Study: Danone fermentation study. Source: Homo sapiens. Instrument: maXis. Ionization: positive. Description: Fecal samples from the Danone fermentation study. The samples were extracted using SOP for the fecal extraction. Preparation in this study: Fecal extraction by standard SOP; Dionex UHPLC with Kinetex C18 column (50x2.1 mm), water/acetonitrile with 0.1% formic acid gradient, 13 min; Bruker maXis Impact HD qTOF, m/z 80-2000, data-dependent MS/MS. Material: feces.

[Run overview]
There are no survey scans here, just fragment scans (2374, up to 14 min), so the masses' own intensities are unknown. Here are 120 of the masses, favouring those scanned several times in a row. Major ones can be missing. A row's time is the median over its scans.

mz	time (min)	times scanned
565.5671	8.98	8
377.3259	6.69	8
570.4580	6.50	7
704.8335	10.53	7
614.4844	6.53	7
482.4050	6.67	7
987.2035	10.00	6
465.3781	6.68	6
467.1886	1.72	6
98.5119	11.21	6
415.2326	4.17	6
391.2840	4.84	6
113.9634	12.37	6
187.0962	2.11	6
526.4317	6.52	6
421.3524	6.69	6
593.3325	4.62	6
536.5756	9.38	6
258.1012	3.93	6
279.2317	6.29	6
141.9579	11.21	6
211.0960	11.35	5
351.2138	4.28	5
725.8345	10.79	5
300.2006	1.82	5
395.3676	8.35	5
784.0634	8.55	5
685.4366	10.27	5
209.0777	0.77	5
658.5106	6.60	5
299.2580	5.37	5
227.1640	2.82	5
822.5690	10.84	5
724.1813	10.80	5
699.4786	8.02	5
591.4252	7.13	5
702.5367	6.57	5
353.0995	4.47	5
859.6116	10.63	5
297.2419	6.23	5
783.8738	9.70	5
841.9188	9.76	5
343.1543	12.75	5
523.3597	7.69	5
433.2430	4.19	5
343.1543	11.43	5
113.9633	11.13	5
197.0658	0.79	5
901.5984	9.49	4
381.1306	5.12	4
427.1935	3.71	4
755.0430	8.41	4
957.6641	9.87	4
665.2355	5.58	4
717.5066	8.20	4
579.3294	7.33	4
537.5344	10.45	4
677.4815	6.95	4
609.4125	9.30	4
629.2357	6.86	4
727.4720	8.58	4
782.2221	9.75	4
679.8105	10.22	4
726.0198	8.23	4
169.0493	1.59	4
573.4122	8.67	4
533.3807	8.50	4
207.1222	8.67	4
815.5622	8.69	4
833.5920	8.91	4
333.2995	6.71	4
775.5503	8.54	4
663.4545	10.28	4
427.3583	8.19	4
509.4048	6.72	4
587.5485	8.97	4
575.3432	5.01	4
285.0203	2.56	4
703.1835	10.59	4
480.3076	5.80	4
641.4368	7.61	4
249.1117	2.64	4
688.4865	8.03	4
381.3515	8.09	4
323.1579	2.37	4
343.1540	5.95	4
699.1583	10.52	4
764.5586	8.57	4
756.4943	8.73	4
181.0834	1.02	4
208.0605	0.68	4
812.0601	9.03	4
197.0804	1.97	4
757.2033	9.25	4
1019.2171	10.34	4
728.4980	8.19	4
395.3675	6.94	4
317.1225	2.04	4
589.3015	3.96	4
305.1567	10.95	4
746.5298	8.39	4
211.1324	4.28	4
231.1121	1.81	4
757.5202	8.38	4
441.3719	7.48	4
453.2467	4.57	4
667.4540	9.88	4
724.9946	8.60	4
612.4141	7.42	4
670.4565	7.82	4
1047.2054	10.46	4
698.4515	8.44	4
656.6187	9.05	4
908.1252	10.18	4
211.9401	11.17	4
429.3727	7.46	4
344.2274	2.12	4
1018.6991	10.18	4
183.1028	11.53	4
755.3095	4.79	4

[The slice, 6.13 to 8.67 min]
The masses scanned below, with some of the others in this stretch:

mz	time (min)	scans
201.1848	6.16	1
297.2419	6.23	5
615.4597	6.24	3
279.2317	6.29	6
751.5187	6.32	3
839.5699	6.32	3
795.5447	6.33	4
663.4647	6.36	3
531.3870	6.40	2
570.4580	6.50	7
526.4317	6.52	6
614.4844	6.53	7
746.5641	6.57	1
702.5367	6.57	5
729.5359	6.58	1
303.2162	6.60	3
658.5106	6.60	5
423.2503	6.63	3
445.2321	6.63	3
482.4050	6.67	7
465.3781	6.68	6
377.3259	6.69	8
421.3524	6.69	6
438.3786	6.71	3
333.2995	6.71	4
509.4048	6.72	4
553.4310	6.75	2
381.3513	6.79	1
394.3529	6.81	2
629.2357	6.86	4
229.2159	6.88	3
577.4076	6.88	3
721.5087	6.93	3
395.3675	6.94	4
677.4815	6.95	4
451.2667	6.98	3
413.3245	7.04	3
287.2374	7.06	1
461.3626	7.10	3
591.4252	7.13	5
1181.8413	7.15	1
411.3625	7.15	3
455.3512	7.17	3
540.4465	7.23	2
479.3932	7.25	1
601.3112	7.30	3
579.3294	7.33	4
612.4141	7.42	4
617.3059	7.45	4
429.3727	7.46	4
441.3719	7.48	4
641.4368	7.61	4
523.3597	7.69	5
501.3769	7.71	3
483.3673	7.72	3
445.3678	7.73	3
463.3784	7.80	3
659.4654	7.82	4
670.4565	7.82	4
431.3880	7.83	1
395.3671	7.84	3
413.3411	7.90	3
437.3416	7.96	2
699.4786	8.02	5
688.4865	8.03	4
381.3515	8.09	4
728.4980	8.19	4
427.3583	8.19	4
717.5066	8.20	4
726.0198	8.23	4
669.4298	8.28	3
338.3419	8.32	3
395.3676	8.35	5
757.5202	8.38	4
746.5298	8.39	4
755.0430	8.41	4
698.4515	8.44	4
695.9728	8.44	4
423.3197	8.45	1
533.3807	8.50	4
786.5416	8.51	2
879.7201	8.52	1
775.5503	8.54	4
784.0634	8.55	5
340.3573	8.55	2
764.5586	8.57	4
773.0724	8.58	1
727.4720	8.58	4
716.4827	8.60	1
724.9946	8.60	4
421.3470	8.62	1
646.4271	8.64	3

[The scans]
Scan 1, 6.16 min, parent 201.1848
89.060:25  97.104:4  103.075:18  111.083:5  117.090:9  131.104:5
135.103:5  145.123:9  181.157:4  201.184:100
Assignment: Ion C12H25O2+, likely [M+H]+ of C12H24O2; structure open.
Assigned peaks: 201.184 C12H25O2+ (precursor); 145.123 C8H17O2+ (loss of C4H8); 117.090 C6H13O2+ (loss of C6H12); 103.075 C5H11O2+ (loss of C7H14)

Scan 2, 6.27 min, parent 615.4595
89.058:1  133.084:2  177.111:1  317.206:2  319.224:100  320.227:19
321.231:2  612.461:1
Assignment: Composition C36H64NaO6+; not identified further. Likely class: Fatty Acyls.
Assigned peaks: 319.224 C18H32NaO3+

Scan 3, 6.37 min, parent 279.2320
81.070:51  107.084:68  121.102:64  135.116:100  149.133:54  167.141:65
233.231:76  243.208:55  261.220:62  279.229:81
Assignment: Composition C18H31O2+; not identified further. A better scan would help confirm this.

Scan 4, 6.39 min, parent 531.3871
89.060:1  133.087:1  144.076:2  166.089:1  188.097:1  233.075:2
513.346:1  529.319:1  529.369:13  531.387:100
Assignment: Tentative composition C27H56NaO8+. Another ion of the same compound would help confirm this.

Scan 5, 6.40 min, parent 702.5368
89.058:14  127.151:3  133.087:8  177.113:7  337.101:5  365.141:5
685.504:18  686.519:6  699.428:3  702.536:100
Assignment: Tentative composition C35H76NO12+. A better scan would help confirm this.

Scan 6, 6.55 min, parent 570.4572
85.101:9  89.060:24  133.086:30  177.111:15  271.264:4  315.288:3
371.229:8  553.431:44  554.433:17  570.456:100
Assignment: Ion C29H64NO9+, likely [M+NH4]+ of C29H60O9; structure open.
Structure candidates for C29H60O9 [M+NH4]+, most likely first: 0.33 CCCCCCCCCCCCCOCCOCCOCCOCCOCCOCCOCCOCCO; 0.07 CC(C)CCCCCCCCCCOCCOCCOCCOCCOCCOCCOCCOCCO; 0.60 something else
Assigned peaks: 570.456 C29H64NO9+ (precursor); 553.431 C29H61O9+ (loss of NH3); 177.111 C8H17O4+; 133.086 C6H13O3+; 89.060 C4H9O2+; 85.101 C6H13+

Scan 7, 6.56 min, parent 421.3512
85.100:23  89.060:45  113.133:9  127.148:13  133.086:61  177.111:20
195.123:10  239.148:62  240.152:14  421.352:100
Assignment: Ion C23H49O6+, likely [M+H]+ of C23H48O6; structure open.
Structure candidates for C23H48O6 [M+H]+, most likely first: 0.46 2-[2-[2-[2-(2-tridecoxyethoxy)ethoxy]ethoxy]ethoxy]ethanol, CCCCCCCCCCCCCOCCOCCOCCOCCOCCO; 0.04 CC(C)CC(C)CC(C)CC(C)COCCOCCOCCOCCOCCO; 0.03 CC(C)CC(C)CCCC(C)CCOCCOCCOCCOCCOCCO; 0.47 something else
Assigned peaks: 421.352 C23H49O6+ (precursor); 239.148 C10H23O6+ (loss of C13H26); 195.123 C8H19O5+; 127.148 C9H19+; 113.133 C8H17+; 85.100 C6H13+

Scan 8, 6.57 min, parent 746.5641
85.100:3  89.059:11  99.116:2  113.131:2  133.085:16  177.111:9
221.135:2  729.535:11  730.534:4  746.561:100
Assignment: Ion C37H80NO13+, likely [M+NH4]+ of C37H76O13; structure open.
Structure candidates for C37H76O13 [M+NH4]+, most likely first: 0.34 CCCCCCCCCCCCCOCCOCCOCCOCCOCCOCCOCCOCCOCCOCCOCCOCCO; 0.06 CC(C)CCCCCCCCCCOCCOCCOCCOCCOCCOCCOCCOCCOCCOCCOCCOCCO; 0.60 something else
Assigned peaks: 746.561 C37H80NO13+ (precursor); 729.535 C37H77O13+ (loss of NH3); 177.111 C8H17O4+; 133.085 C6H13O3+; 113.131 C8H17+; 99.116 C7H15+; 89.059 C4H9O2+; 85.100 C6H13+

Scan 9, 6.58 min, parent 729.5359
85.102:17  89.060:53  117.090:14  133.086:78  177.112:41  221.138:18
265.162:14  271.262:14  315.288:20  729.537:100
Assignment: Appears at about the same time as scan 8, and together they fit one molecule, C37H76O13, as [M+NH4]+ there and [M+H]+ here. [M+H]+ of C37H76O13; a weak lead is CCCCCCCCCCCCCOCCOCCOCCOCCOCCOCCOCCOCCOCCOCCOCCOCCO or something close to it. Likely class: Organooxygen compounds.
Structure candidates for C37H76O13 [M+H]+, most likely first: 0.36 CCCCCCCCCCCCCOCCOCCOCCOCCOCCOCCOCCOCCOCCOCCOCCOCCO; 0.06 CC(C)CCCCCCCCCCOCCOCCOCCOCCOCCOCCOCCOCCOCCOCCOCCOCCO; 0.05 CCCCCCC(CCCCC)COCCOCCOCCOCCOCCOCCOCCOCCOCCOCCOCCOCCO; 0.04 CCCCCCCC(CCCCC)OCCOCCOCCOCCOCCOCCOCCOCCOCCOCCOCCOCCO; 0.49 something else
Assigned peaks: 729.537 C37H77O13+ (precursor); 315.288 C19H39O3+; 271.262 C17H35O2+; 221.138 C10H21O5+; 177.112 C8H17O4+; 133.086 C6H13O3+; 117.090 C6H13O2+; 89.060 C4H9O2+

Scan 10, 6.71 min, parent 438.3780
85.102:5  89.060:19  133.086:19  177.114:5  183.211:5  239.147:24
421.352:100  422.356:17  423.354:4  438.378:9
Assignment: Comes out with scan 7, and the two masses fit one molecule, C23H48O6, as [M+H]+ there and [M+NH4]+ here. That would make the ion C23H52NO6+.
Structure candidates for C23H48O6 [M+NH4]+, most likely first: 0.37 2-[2-[2-[2-(2-tridecoxyethoxy)ethoxy]ethoxy]ethoxy]ethanol, CCCCCCCCCCCCCOCCOCCOCCOCCOCCO; 0.03 CCCCCCCCCCC(C)COCCOCCOCCOCCOCCO (in silico); 0.60 something else
Assigned peaks: 438.378 C23H52NO6+ (precursor); 421.352 C23H49O6+ (loss of NH3); 183.211 C13H27+; 85.102 C6H13+

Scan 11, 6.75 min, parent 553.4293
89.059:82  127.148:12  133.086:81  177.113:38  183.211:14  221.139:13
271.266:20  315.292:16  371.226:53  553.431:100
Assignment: Ion C29H61O9+, likely [M+H]+ of C29H60O9; structure open.
Structure candidates for C29H60O9 [M+H]+, most likely first: 0.36 CCCCCCCCCCCCCOCCOCCOCCOCCOCCOCCOCCOCCO; 0.05 CC(C)CCCCCCCCCCOCCOCCOCCOCCOCCOCCOCCOCCO; 0.59 something else
Assigned peaks: 553.431 C29H61O9+ (precursor); 371.226 C16H35O9+ (loss of C13H26); 183.211 C13H27+; 133.086 C6H13O3+; 127.148 C9H19+; 89.059 C4H9O2+

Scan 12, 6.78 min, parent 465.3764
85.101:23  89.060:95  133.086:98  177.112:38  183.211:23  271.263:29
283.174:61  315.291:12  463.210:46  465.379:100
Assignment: Ion C25H53O7+, likely [M+H]+ of C25H52O7; structure open.
Structure candidates for C25H52O7 [M+H]+, most likely first: 0.34 CCCCCCCCCCCCCOCCOCCOCCOCCOCCOCCO; 0.13 CC(C)CCCCCCCCCCOCCOCCOCCOCCOCCOCCO; 0.53 something else
Assigned peaks: 465.379 C25H53O7+ (precursor); 283.174 C12H27O7+ (loss of C13H26); 271.263 C17H35O2+ (loss of C8H18O5); 183.211 C13H27+; 85.101 C6H13+

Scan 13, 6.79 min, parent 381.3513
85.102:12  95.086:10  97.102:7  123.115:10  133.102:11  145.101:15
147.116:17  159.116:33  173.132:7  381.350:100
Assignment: Composition C28H45+; not identified further. Likely class: Steroids and steroid derivatives.
Assigned peaks: 381.350 C28H45+ (precursor); 173.132 C13H17+; 159.116 C12H15+; 147.116 C11H15+; 145.101 C11H13+; 133.102 C10H13+; 123.115 C9H15+; 97.102 C7H13+

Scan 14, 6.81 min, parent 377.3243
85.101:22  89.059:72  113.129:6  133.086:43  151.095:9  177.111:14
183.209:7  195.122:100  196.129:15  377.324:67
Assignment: Composition C21H45O5+; not identified further.
Assigned peaks: 377.324 C21H45O5+ (precursor); 195.122 C8H19O5+ (loss of C13H26); 183.209 C13H27+ (loss of C8H18O5); 151.095 C6H15O4+; 85.101 C6H13+

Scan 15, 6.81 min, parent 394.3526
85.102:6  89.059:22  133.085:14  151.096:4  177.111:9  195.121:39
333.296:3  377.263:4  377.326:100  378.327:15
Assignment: Ion C21H48NO5+, likely [M+NH4]+ of C21H44O5; structure open.
Structure candidates for C21H44O5 [M+NH4]+, most likely first: 0.24 2-[2-[2-(2-tridecoxyethoxy)ethoxy]ethoxy]ethanol, CCCCCCCCCCCCCOCCOCCOCCOCCO; 0.10 2-[2-[2-[2-(11-methyldodecoxy)ethoxy]ethoxy]ethoxy]ethanol, CC(C)CCCCCCCCCCOCCOCCOCCOCCO; 0.03 CCCCCCCCCC(C)CCOCCOCCOCCOCCO (in silico); 0.63 something else
Assigned peaks: 377.326 C21H45O5+ (loss of NH3); 195.121 C8H19O5+ (loss of C13H29N); 151.096 C6H15O4+; 85.102 C6H13+

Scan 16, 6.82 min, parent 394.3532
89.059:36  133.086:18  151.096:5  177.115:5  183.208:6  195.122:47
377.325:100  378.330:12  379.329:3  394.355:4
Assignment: Ion C21H48NO5+, likely [M+NH4]+ of C21H44O5; structure open. Likely class: Organooxygen compounds.
Structure candidates for C21H44O5 [M+NH4]+, most likely first: 0.26 2-[2-[2-(2-tridecoxyethoxy)ethoxy]ethoxy]ethanol, CCCCCCCCCCCCCOCCOCCOCCOCCO; 0.03 2-[2-[2-[2-(11-methyldodecoxy)ethoxy]ethoxy]ethoxy]ethanol, CC(C)CCCCCCCCCCOCCOCCOCCOCCO; 0.71 something else
Assigned peaks: 394.355 C21H48NO5+ (precursor); 377.325 C21H45O5+ (loss of NH3); 195.122 C8H19O5+ (loss of C13H29N); 151.096 C6H15O4+

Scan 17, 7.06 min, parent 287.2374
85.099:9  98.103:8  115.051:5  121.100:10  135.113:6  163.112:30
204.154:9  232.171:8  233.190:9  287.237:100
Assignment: Composition C20H31O+; not identified further. A better scan would help confirm this.

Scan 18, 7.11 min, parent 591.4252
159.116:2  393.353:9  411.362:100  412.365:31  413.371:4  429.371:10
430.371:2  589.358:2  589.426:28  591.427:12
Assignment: Ion C35H59O7+, likely [M+H]+ of C35H58O7; structure open.
Structure candidates for C35H58O7 [M+H]+, most likely first: 0.47 CCC(CCC(C)C1CCC2C3C(=O)C=C4CC(OC5OC(CO)C(O)C(O)C5O)CCC4(C)C3CCC12C)C(C)C; 0.53 something else
Assigned peaks: 591.427 C35H59O7+ (precursor); 429.371 C29H49O2+ (loss of C6H10O5); 411.362 C29H47O+ (loss of C6H12O6)

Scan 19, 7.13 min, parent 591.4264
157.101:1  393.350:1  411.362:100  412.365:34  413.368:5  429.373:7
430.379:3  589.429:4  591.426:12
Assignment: Ion C35H59O7+, likely [M+H]+ of C35H58O7; structure open.
Structure candidates for C35H58O7 [M+H]+, most likely first: 0.47 CCC(CCC(C)C1CCC2C3C(=O)C=C4CC(OC5OC(CO)C(O)C(O)C5O)CCC4(C)C3CCC12C)C(C)C; 0.53 something else
Assigned peaks: 591.426 C35H59O7+ (precursor); 429.373 C29H49O2+ (loss of C6H10O5); 411.362 C29H47O+ (loss of C6H12O6)

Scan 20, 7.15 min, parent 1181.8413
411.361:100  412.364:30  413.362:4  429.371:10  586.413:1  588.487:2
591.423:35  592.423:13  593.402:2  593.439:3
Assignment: Appears at about the same time as scan 18, and the two masses fit one molecule, C35H58O7, as [M+H]+ there and [2M+H]+ here. That would make the ion C70H117O14+.
Assigned peaks: 429.371 C29H49O2+; 411.361 C29H47O+

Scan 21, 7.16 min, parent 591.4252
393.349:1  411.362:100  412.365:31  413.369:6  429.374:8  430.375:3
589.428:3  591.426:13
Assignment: Ion C35H59O7+, likely [M+H]+ of C35H58O7; structure open.
Structure candidates for C35H58O7 [M+H]+, most likely first: 0.47 CCC(CCC(C)C1CCC2C3C(=O)C=C4CC(OC5OC(CO)C(O)C(O)C5O)CCC4(C)C3CCC12C)C(C)C; 0.53 something else
Assigned peaks: 591.426 C35H59O7+ (precursor); 411.362 C29H47O+ (loss of C6H12O6)

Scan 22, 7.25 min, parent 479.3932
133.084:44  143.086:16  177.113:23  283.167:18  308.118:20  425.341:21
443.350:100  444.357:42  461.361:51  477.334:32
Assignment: Tentative composition C26H55O7+. Another ion of the same compound would help confirm this. Some main peaks are unassigned, so the spectrum may be mixed.

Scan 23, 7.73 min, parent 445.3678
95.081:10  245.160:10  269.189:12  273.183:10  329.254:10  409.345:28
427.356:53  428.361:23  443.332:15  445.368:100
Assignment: Composition C29H49O3+; not identified further.
Structure candidates for C29H48O3 [M+H]+, most likely first: 0.04 CC(C)C(C)C1CC1C(C)C1CCC2C3=CC(O)C4(O)CC(O)CCC4(C)C3CCC21C; 0.04 23-methylergosta-7, 22-diene-3beta, 5alpha, 6beta-triol, CC(=CC(C)C1CCC2C3=CC(O)C4(O)CC(O)CCC4(C)C3CCC21C)C(C)C(C)C; 0.04 CC=C(CCC(C)C1CCC2C3=CC(O)C4(O)CC(O)CCC4(C)C3CCC21C)C(C)C; 0.88 something else
Assigned peaks: 445.368 C29H49O3+ (precursor); 427.356 C29H47O2+ (loss of H2O); 409.345 C29H45O+ (loss of 2 H2O); 273.183 C18H25O2+ (loss of C11H24O)

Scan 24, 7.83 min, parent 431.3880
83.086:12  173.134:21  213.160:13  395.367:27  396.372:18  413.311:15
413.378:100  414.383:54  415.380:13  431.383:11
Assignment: Composition C29H51O2+; not identified further.
Assigned peaks: 431.383 C29H51O2+ (precursor); 414.383 C29H50O+•; 413.378 C29H49O+ (loss of H2O); 395.367 C29H47+ (loss of 2 H2O); 83.086 C6H11+

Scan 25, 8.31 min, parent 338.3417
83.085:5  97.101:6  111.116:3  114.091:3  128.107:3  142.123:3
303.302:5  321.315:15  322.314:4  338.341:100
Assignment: Ion C22H44NO+, likely [M+H]+ of C22H43NO; structure open.
Assigned peaks: 338.341 C22H44NO+ (precursor); 321.315 C22H41O+ (loss of NH3); 128.107 C7H14NO+; 114.091 C6H12NO+; 111.116 C8H15+; 97.101 C7H13+; 83.085 C6H11+

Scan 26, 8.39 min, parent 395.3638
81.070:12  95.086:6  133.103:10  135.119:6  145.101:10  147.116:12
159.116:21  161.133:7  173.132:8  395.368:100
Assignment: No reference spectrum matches. Formula: undetermined. Small ions: 173.132 C13H17+, 159.116 C12H15+, 145.101 C11H13+, 95.086 C7H11+, 81.070 C6H9+.

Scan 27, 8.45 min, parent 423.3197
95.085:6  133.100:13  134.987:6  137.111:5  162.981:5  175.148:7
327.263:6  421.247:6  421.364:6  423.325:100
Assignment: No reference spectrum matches. Formula: undetermined. Small ions: 95.085 C7H11+.

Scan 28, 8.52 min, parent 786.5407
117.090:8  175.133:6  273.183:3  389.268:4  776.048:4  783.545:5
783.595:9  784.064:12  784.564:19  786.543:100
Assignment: Tentative composition C46H77NO7P+. A better scan would help confirm this.

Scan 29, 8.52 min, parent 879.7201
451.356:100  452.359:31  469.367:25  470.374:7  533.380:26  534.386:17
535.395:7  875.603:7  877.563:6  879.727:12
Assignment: Tentative composition C58H96NaO4+.
Assigned peaks: 879.727 C58H96NaO4+ (precursor); 469.367 C31H49O3+; 451.356 C31H47O2+

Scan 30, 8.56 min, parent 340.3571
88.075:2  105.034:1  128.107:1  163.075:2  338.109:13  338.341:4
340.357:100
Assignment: Tentative composition C22H46NO+.

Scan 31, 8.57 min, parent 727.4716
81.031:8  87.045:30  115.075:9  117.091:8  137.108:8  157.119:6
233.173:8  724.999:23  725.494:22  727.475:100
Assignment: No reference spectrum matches. Formula: undetermined. Small ions: 117.091 C6H13O2+, 115.075 C6H11O2+.

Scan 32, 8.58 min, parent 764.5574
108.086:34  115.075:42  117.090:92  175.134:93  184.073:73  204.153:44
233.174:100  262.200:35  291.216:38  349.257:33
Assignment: Level 3: PC O-36:6 | C44H78NO7P | [M+H]+.
Assigned peaks: 262.200 C13H28NO4+; 233.174 C12H25O4+; 184.073 C5H15NO4P+; 175.134 C12H17N+•; 117.090 C6H13O2+; 115.075 C6H11O2+

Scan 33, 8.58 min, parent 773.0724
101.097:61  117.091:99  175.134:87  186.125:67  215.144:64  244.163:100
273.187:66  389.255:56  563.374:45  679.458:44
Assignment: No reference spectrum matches. Formula: undetermined. Small ions: 117.091 C6H13O2+.

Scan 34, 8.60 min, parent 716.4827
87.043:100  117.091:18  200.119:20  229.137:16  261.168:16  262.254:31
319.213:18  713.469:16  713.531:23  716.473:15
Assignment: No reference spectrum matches. Formula: undetermined. Small ions: 117.091 C6H13O2+, 87.043 C4H7O2+.

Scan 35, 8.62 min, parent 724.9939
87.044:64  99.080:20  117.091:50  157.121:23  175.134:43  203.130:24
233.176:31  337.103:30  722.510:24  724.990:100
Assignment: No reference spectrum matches. Formula: undetermined. Small ions: 157.121 C9H17O2+, 117.091 C6H13O2+, 99.080 C6H11O+.

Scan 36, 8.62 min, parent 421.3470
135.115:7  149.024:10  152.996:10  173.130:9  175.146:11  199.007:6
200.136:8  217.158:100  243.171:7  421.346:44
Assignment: Tentative composition C30H45O+. A better scan would help confirm this.
Assigned peaks: 421.346 C30H45O+ (precursor); 217.158 C15H21O+

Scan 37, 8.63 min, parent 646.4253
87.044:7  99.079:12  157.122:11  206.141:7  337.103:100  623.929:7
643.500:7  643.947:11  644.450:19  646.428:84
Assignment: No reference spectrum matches. Formula: undetermined. Small ions: 157.122 C9H17O2+, 87.044 C4H7O2+.

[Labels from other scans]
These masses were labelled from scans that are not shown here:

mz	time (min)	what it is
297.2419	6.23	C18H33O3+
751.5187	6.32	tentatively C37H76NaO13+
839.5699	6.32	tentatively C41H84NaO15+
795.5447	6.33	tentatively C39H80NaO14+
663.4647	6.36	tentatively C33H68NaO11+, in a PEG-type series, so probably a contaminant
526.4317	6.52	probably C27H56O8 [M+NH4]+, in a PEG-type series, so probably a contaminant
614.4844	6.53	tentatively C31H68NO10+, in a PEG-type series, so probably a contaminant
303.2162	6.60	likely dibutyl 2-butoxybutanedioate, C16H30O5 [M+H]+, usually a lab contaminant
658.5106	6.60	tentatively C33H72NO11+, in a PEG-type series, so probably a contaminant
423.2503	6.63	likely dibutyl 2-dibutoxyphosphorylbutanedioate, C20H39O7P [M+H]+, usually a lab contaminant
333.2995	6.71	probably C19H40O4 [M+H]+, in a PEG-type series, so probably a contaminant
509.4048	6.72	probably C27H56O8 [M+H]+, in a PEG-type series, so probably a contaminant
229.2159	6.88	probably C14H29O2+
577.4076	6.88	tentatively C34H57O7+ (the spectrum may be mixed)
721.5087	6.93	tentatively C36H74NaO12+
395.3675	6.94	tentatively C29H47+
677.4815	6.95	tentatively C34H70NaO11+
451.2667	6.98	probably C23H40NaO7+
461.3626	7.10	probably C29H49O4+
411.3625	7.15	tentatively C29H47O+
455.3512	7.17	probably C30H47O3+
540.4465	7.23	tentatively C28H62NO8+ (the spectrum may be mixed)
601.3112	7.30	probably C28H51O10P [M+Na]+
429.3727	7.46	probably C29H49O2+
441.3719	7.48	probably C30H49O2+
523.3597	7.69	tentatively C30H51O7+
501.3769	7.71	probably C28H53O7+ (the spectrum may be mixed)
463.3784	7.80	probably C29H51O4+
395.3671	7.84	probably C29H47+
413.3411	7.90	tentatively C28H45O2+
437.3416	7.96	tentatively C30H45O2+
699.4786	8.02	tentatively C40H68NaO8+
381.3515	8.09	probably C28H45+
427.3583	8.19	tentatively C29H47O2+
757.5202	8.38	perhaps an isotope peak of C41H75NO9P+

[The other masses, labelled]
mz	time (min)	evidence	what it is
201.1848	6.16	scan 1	probably C12H24O2 [M+H]+
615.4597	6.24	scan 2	C36H64NaO6+
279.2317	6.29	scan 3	probably C18H31O2+
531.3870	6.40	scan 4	tentatively C27H56NaO8+, in a PEG-type series, so probably a contaminant
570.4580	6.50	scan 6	probably C29H60O9 [M+NH4]+, in a PEG-type series, so probably a contaminant
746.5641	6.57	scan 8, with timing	probably [M+NH4]+ of the molecule that gives 729.5359 (C37H76O13), usually a lab contaminant
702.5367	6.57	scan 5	tentatively C35H76NO12+, in a PEG-type series, so probably a contaminant
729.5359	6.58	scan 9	tentatively CCCCCCCCCCCCCOCCOCCOCCOCCOCCOCCOCCOCCOCCOCCOCCOCCO or an isomer, C37H76O13 [M+H]+, usually a lab contaminant
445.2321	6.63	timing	probably [M+Na]+ of the molecule that gives 423.2503 (likely dibutyl 2-dibutoxyphosphorylbutanedioate), usually a lab contaminant
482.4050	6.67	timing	probably [M+NH4]+ of the molecule that gives 465.3781 (C25H52O7), in a PEG-type series, so probably a contaminant
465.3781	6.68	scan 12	probably C25H52O7 [M+H]+, in a PEG-type series, so probably a contaminant
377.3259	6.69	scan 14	C21H45O5+, in a PEG-type series, so probably a contaminant
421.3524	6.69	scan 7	probably C23H48O6 [M+H]+, in a PEG-type series, so probably a contaminant
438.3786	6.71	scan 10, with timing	probably [M+NH4]+ of the molecule that gives 421.3524 (C23H48O6), in a PEG-type series, so probably a contaminant
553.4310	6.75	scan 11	probably C29H60O9 [M+H]+, in a PEG-type series, so probably a contaminant
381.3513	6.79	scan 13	C28H45+
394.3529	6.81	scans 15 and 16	probably C21H44O5 [M+NH4]+, in a PEG-type series, so probably a contaminant
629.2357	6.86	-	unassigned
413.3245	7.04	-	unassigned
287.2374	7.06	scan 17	probably C20H31O+
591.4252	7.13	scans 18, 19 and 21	probably C35H58O7 [M+H]+
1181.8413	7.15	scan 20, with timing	probably [2M+H]+ of the molecule that gives 591.4252 (C35H58O7)
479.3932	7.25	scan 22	tentatively C26H55O7+ (the spectrum may be mixed)
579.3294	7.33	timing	probably [M+H]+ of the molecule that gives 601.3112 (C28H51O10P)
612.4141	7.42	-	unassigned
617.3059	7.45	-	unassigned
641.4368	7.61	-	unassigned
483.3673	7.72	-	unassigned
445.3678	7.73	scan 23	C29H49O3+
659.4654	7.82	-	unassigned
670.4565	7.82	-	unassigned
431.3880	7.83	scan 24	C29H51O2+
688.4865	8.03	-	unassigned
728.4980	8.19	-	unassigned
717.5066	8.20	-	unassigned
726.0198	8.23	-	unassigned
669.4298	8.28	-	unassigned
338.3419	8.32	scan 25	probably C22H43NO [M+H]+
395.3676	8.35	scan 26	unassigned
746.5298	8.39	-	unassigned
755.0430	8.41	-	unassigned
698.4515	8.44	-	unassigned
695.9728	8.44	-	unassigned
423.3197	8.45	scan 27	unassigned
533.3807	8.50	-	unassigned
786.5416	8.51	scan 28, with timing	tentatively C46H77NO7P+, though it may just be [M+Na]+ of the molecule that gives 764.5586 (PC O-36:6)
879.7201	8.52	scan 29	tentatively C58H96NaO4+
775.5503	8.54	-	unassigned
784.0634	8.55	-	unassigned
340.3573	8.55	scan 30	tentatively C22H46NO+
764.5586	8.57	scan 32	PC O-36:6, C44H78NO7P [M+H]+
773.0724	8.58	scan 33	unassigned
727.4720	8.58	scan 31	unassigned
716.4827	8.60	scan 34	unassigned
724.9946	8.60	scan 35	unassigned
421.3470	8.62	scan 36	tentatively C30H45O+
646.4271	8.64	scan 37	unassigned

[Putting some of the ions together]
- At 6.58 min, 2 masses probably come from one molecule, tentatively CCCCCCCCCCCCCOCCOCCOCCOCCOCCOCCOCCOCCOCCOCCOCCOCCO or an isomer (C37H76O13), usually a lab contaminant: 729.5359 [M+H]+ and 746.5641 [M+NH4]+.
- At 6.63 min, 2 masses probably come from one molecule, likely dibutyl 2-dibutoxyphosphorylbutanedioate (C20H39O7P), usually a lab contaminant: 423.2503 [M+H]+ and 445.2321 [M+Na]+.
- At 6.68 min, 2 masses probably come from one molecule, C25H52O7, in a PEG-type series, so probably a contaminant: 465.3781 [M+H]+ and 482.4050 [M+NH4]+.
- At 6.69 min, 2 masses probably come from one molecule, C23H48O6, in a PEG-type series, so probably a contaminant: 421.3524 [M+H]+ and 438.3786 [M+NH4]+.
- At 7.13 min, 2 masses probably come from one molecule, C35H58O7: 591.4252 [M+H]+ and 1181.8413 [2M+H]+.
- At 7.30 min, 2 masses probably come from one molecule, C28H51O10P: 601.3112 [M+Na]+ and 579.3294 [M+H]+.